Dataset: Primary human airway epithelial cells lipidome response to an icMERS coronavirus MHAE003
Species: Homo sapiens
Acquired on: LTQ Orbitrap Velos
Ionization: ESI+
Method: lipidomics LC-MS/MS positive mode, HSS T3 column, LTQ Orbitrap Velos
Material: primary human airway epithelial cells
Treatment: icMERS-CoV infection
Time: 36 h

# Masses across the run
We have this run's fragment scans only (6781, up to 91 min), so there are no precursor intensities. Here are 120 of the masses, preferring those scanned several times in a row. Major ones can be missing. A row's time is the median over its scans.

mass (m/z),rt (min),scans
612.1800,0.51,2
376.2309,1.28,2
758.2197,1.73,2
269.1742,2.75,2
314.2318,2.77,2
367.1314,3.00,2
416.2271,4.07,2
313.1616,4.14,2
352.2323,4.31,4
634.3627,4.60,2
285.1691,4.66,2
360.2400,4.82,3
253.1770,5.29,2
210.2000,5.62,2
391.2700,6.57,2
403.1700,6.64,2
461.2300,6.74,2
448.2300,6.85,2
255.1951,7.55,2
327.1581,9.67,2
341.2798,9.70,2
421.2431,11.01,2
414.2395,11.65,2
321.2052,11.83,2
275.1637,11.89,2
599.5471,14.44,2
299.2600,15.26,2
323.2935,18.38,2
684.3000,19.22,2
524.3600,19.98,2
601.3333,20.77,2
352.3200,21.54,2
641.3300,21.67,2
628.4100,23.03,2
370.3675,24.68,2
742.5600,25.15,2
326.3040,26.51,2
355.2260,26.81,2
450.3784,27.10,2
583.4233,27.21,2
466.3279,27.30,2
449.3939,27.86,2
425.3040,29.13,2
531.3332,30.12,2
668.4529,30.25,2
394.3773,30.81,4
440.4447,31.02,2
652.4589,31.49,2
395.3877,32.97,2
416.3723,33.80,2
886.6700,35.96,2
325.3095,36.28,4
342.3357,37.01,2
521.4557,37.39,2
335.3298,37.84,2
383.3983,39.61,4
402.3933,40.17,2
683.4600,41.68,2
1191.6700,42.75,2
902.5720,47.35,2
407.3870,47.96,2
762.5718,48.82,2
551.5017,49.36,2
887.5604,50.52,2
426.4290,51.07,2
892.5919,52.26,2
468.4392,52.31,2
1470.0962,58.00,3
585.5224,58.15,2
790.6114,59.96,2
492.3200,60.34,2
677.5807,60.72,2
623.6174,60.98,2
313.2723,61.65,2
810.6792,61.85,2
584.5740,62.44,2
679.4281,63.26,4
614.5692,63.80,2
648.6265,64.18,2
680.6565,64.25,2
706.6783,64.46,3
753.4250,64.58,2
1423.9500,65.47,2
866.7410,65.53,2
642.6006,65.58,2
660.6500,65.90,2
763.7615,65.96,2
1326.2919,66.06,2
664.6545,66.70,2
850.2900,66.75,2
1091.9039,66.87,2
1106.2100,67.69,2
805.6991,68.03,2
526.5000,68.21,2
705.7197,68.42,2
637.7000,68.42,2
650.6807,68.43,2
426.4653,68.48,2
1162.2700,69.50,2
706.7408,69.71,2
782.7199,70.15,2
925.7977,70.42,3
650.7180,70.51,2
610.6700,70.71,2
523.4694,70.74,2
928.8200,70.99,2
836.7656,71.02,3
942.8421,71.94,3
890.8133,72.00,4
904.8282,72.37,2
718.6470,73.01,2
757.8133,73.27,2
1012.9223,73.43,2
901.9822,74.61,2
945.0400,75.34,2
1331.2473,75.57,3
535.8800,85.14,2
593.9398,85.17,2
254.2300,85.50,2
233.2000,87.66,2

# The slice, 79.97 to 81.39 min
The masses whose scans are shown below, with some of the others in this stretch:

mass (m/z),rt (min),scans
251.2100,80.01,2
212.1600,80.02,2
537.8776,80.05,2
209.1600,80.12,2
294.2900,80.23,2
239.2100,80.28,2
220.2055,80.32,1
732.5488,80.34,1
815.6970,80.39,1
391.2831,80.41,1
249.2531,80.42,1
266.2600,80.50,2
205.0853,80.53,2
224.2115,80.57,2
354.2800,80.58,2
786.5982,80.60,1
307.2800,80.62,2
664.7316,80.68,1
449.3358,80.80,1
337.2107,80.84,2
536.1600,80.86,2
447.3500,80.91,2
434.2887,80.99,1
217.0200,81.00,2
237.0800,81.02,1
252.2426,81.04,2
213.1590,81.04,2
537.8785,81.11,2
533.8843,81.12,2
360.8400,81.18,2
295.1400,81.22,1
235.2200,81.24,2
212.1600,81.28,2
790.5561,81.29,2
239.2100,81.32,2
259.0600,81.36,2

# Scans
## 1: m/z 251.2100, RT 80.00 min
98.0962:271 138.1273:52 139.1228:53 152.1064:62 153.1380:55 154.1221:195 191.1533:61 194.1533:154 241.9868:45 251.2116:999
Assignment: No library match. Ranked ion formulas (unconfirmed): C15H27N2O+, score 0.82. Top candidate: [M+H]+ of C15H26N2O. Under C15H27N2O+: assigned product ions: 194.1533 C12H20NO+, 191.1533 C12H19N2+, 154.1221 C9H16NO+, 153.1380 C9H17N2+, 152.1064 C9H14NO+, 139.1228 C8H15N2+, 138.1273 C9H16N+, 98.0962 C6H12N+.

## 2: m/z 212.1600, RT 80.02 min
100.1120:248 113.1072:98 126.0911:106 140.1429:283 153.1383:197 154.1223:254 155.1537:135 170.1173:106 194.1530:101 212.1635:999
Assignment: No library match. No confident formula. Low-mass fragments fit 100.1120 C6H14N+.

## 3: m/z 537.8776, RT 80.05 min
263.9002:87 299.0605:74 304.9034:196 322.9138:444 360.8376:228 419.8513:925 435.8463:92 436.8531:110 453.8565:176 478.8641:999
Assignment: Reads as inorganic or metal-containing ion.

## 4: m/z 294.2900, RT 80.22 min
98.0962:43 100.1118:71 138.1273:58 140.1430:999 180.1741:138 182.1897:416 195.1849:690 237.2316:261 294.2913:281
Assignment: Ion C18H36N3+, likely [M+H]+ of C18H35N3; structure open.
Peak assignments: 98.0962 = C6H12N+; 100.1118 = C6H14N+; 138.1273 = C9H16N+; 140.1430 = C9H18N+; 180.1741 = C12H22N+; 182.1897 = C12H24N+; 195.1849 = C12H23N2+; 237.2316 = C15H29N2+; 294.2913 = C18H36N3+ precursor

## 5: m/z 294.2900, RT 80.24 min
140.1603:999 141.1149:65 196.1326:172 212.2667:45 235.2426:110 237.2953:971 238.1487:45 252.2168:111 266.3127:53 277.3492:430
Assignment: Ion formula C18H36N3+; adduct and structure open. A better scan would help confirm this. Some main peaks are unassigned, so the spectrum may be mixed.

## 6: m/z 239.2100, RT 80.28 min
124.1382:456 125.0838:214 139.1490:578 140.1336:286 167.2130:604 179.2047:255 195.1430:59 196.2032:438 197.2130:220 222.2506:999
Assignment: Ion formula C14H27N2O+; adduct and structure open. A better scan would help confirm this. Some main peaks are unassigned, so the spectrum may be mixed.

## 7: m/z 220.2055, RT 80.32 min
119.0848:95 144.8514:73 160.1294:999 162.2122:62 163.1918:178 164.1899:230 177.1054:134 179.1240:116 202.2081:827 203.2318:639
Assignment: Best ion formula, uncertain: C15H26N+. A better scan would help confirm this. Some main peaks are unassigned, so the spectrum may be mixed.

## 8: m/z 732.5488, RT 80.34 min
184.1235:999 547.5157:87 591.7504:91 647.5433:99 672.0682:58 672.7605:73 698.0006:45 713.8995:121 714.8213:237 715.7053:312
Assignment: Best ion formula, uncertain: C40H79NO8P+. A better scan would help confirm this.
Structure candidates for C40H78NO8P [M+H]+, most likely first: CCCCCCCCC=CCCCCCCCCCCCCCCCC(=O)OCC(O)COP(=O)(O)OCCNC(=O)CCCCCCCC, p=0.10; not listed, p=0.90

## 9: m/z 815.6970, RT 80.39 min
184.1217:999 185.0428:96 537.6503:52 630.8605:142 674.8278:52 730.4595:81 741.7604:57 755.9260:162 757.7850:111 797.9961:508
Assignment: Best ion formula, uncertain: C47H96N2O6P+.

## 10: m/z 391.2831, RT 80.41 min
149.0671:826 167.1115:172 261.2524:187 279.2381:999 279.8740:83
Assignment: Best ion formula, uncertain: C24H39O4+. A better scan would help confirm this. Some main peaks are unassigned, so the spectrum may be mixed.

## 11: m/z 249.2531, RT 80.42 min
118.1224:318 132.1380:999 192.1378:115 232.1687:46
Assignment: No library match. No confident formula. Low-mass fragments fit 132.1380 C7H18NO+, 118.1224 C6H16NO+.

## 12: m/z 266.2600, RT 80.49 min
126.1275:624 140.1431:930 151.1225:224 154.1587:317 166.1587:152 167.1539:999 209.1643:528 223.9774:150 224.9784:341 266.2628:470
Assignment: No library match. No confident formula. Low-mass fragments fit 167.1539 C10H19N2+, 166.1587 C11H20N+, 154.1587 C10H20N+, 151.1225 C9H15N2+, 140.1431 C9H18N+, 126.1275 C8H16N+.

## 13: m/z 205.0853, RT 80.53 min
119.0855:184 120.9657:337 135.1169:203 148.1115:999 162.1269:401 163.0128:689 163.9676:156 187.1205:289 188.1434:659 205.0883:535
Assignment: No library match. No confident formula. Precursor loses C3H2O3 to 119.0855. Low-mass fragments fit 119.0855 C9H11+.

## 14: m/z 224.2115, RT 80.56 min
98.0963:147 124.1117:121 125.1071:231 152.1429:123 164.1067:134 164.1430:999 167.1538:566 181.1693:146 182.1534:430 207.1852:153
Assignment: Ion C13H26N3+, likely [M+H]+ of C13H25N3; structure open.
Structure candidates for C13H25N3 [M+H]+, most likely first: CC(C)C1N2CC3(C)CN1CC(C)(C2)C3N, p=0.11; not listed, p=0.89
Peak assignments: 98.0963 = C6H12N+; 124.1117 = C8H14N+; 125.1071 = C7H13N2+; 152.1429 = C10H18N+; 164.1430 = C11H18N+; 167.1538 = C10H19N2+; 181.1693 = C11H21N2+; 207.1852 = C13H23N2+

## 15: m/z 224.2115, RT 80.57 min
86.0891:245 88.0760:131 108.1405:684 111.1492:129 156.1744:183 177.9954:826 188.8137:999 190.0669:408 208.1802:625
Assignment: Ion formula C13H26N3+; adduct and structure open. A better scan would help confirm this. Some main peaks are unassigned, so the spectrum may be mixed.

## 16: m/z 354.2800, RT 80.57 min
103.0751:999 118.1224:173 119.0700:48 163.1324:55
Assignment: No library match. No confident formula. Low-mass fragments fit 163.1324 C8H19O3+, 118.1224 C6H16NO+.

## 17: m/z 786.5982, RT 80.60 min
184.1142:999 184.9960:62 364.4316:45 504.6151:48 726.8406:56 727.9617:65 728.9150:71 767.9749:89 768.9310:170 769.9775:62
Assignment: Best ion formula, uncertain: C44H85NO8P+. Some main peaks are unassigned, so the spectrum may be mixed.

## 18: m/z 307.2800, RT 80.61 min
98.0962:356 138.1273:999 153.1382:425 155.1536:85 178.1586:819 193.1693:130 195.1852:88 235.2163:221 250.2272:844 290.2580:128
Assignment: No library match. No confident formula. Low-mass fragments fit 98.0962 C6H12N+.

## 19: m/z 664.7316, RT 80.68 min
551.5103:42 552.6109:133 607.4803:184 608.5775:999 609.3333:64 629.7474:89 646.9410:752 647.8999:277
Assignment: Reads as inorganic or metal-containing ion.

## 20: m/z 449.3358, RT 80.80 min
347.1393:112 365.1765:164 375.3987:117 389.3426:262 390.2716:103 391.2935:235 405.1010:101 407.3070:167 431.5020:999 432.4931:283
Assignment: Best ion formula, uncertain: C26H45N2O4+.

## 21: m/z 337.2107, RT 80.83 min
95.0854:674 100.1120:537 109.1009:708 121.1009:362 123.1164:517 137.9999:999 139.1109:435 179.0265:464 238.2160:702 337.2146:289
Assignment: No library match. No confident formula. Low-mass fragments fit 123.1164 C9H15+, 121.1009 C9H13+, 109.1009 C8H13+, 100.1120 C6H14N+, 95.0854 C7H11+.

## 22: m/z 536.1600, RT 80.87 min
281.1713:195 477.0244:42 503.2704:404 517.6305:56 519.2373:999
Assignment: Reads as siloxane background ion. A better scan would help confirm this.

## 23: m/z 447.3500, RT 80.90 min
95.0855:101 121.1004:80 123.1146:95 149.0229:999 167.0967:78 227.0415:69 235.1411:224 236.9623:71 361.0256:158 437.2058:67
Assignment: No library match. No confident formula. Low-mass fragments fit 121.1004 C9H13+, 95.0855 C7H11+.

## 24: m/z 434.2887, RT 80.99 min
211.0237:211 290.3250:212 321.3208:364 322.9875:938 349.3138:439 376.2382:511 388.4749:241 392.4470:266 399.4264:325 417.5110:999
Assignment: Best ion formula, uncertain: C25H40NO5+. Some main peaks are unassigned, so the spectrum may be mixed.

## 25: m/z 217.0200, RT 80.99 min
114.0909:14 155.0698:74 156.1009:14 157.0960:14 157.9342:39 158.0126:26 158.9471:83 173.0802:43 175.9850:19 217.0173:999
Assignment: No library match. No confident formula.

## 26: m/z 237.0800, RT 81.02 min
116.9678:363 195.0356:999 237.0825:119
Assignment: Reads as inorganic or metal-containing ion.

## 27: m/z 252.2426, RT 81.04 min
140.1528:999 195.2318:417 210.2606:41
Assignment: Ion formula C15H30N3+; adduct and structure open. A better scan would help confirm this. Some main peaks are unassigned, so the spectrum may be mixed.

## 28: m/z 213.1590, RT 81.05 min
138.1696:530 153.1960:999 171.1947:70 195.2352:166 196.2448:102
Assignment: Best ion formula, uncertain: C11H21N2O2+. Some main peaks are unassigned, so the spectrum may be mixed.

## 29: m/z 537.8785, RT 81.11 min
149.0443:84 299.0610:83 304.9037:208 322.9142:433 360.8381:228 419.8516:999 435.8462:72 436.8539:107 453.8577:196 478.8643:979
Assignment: Reads as inorganic or metal-containing ion.

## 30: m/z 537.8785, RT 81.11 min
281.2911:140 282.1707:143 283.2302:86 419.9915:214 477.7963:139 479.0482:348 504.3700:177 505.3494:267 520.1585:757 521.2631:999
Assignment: Reads as inorganic or metal-containing ion. A better scan would help confirm this.

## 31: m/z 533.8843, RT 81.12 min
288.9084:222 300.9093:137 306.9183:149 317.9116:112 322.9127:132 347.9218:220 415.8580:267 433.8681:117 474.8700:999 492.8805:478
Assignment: Reads as inorganic or metal-containing ion.

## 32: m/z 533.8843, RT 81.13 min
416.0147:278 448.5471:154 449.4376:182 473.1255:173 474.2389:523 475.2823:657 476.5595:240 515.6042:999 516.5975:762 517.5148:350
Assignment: Reads as inorganic or metal-containing ion. A better scan would help confirm this.

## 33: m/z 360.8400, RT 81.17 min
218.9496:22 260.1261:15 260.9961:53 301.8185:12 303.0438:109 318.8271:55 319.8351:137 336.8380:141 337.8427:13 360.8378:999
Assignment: Reads as inorganic or metal-containing ion.

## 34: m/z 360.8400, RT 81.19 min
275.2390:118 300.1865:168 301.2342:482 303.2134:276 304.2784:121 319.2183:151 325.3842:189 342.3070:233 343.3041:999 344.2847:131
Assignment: Reads as inorganic or metal-containing ion. A better scan would help confirm this.

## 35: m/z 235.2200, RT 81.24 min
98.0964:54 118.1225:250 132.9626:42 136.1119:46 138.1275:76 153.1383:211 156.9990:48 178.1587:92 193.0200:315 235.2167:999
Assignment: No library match. No confident formula.

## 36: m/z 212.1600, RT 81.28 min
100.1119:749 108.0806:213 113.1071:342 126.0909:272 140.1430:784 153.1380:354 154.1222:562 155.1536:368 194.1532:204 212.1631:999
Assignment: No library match. No confident formula. Low-mass fragments fit 100.1119 C6H14N+.

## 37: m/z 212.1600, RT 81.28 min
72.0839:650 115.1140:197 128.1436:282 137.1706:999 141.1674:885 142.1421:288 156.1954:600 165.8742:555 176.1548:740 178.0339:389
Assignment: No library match. No confident formula.

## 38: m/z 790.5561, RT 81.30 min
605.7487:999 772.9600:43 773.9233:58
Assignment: Ion formula C42H81NO10P+; adduct and structure open. A better scan would help confirm this. Some main peaks are unassigned, so the spectrum may be mixed.

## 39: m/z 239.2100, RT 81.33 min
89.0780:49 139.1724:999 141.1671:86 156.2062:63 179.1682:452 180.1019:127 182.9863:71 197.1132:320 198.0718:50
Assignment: Ion formula C14H27N2O+; adduct and structure open. A better scan would help confirm this. Some main peaks are unassigned, so the spectrum may be mixed.

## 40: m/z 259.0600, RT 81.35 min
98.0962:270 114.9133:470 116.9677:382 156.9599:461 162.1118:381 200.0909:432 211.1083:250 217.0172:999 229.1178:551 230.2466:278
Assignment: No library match. No confident formula. Low-mass fragments fit 98.0962 C6H12N+.

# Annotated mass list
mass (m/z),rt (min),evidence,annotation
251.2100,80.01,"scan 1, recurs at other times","unlabelled (perhaps background, or a peak's tail)"
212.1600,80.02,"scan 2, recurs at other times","unlabelled (perhaps background, or a peak's tail)"
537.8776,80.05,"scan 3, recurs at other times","probably an inorganic or metal-containing ion (perhaps background, or a peak's tail)"
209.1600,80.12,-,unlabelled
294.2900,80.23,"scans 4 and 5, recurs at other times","probably C18H35N3 [M+H]+ (perhaps background, or a peak's tail)"
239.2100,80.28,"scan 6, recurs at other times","probably C14H27N2O+ (the spectrum may be mixed) (perhaps background, or a peak's tail)"
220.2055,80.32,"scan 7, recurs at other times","tentatively C15H26N+ (the spectrum may be mixed) (perhaps background, or a peak's tail)"
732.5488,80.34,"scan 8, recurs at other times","tentatively C40H79NO8P+ (perhaps background, or a peak's tail)"
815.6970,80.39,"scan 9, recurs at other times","tentatively C47H96N2O6P+ (perhaps background, or a peak's tail)"
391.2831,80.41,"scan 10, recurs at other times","tentatively C24H39O4+ (the spectrum may be mixed) (perhaps background, or a peak's tail)"
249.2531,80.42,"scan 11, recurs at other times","unlabelled (perhaps background, or a peak's tail)"
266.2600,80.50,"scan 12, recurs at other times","unlabelled (perhaps background, or a peak's tail)"
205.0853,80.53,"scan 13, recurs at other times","unlabelled (perhaps background, or a peak's tail)"
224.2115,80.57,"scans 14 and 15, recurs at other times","probably C13H25N3 [M+H]+ (perhaps background, or a peak's tail)"
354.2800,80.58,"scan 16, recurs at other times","unlabelled (perhaps background, or a peak's tail)"
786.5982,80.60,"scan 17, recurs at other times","tentatively C44H85NO8P+ (the spectrum may be mixed) (perhaps background, or a peak's tail)"
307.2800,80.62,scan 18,unlabelled
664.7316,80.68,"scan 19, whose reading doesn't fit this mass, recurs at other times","unlabelled (perhaps background, or a peak's tail)"
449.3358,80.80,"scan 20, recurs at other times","tentatively C26H45N2O4+ (perhaps background, or a peak's tail)"
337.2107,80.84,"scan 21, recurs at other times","unlabelled (perhaps background, or a peak's tail)"
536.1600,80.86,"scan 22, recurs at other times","probably a siloxane background ion (perhaps background, or a peak's tail)"
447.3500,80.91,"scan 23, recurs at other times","unlabelled (perhaps background, or a peak's tail)"
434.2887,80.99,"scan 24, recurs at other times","tentatively C25H40NO5+ (the spectrum may be mixed) (perhaps background, or a peak's tail)"
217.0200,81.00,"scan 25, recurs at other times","unlabelled (perhaps background, or a peak's tail)"
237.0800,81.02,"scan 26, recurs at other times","probably an inorganic or metal-containing ion (perhaps background, or a peak's tail)"
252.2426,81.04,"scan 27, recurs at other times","probably C15H30N3+ (the spectrum may be mixed) (perhaps background, or a peak's tail)"
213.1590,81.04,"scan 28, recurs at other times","tentatively C11H21N2O2+ (the spectrum may be mixed) (perhaps background, or a peak's tail)"
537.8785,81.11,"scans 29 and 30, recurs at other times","probably an inorganic or metal-containing ion (perhaps background, or a peak's tail)"
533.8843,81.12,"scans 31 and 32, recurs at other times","probably an inorganic or metal-containing ion (perhaps background, or a peak's tail)"
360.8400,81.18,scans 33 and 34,probably an inorganic or metal-containing ion
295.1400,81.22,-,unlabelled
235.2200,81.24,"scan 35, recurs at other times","unlabelled (perhaps background, or a peak's tail)"
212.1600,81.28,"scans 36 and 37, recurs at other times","unlabelled (perhaps background, or a peak's tail)"
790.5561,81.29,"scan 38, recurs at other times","probably C42H81NO10P+ (the spectrum may be mixed) (perhaps background, or a peak's tail)"
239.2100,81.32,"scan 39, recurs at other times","probably C14H27N2O+ (the spectrum may be mixed) (perhaps background, or a peak's tail)"
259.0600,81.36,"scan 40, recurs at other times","unlabelled (perhaps background, or a peak's tail)"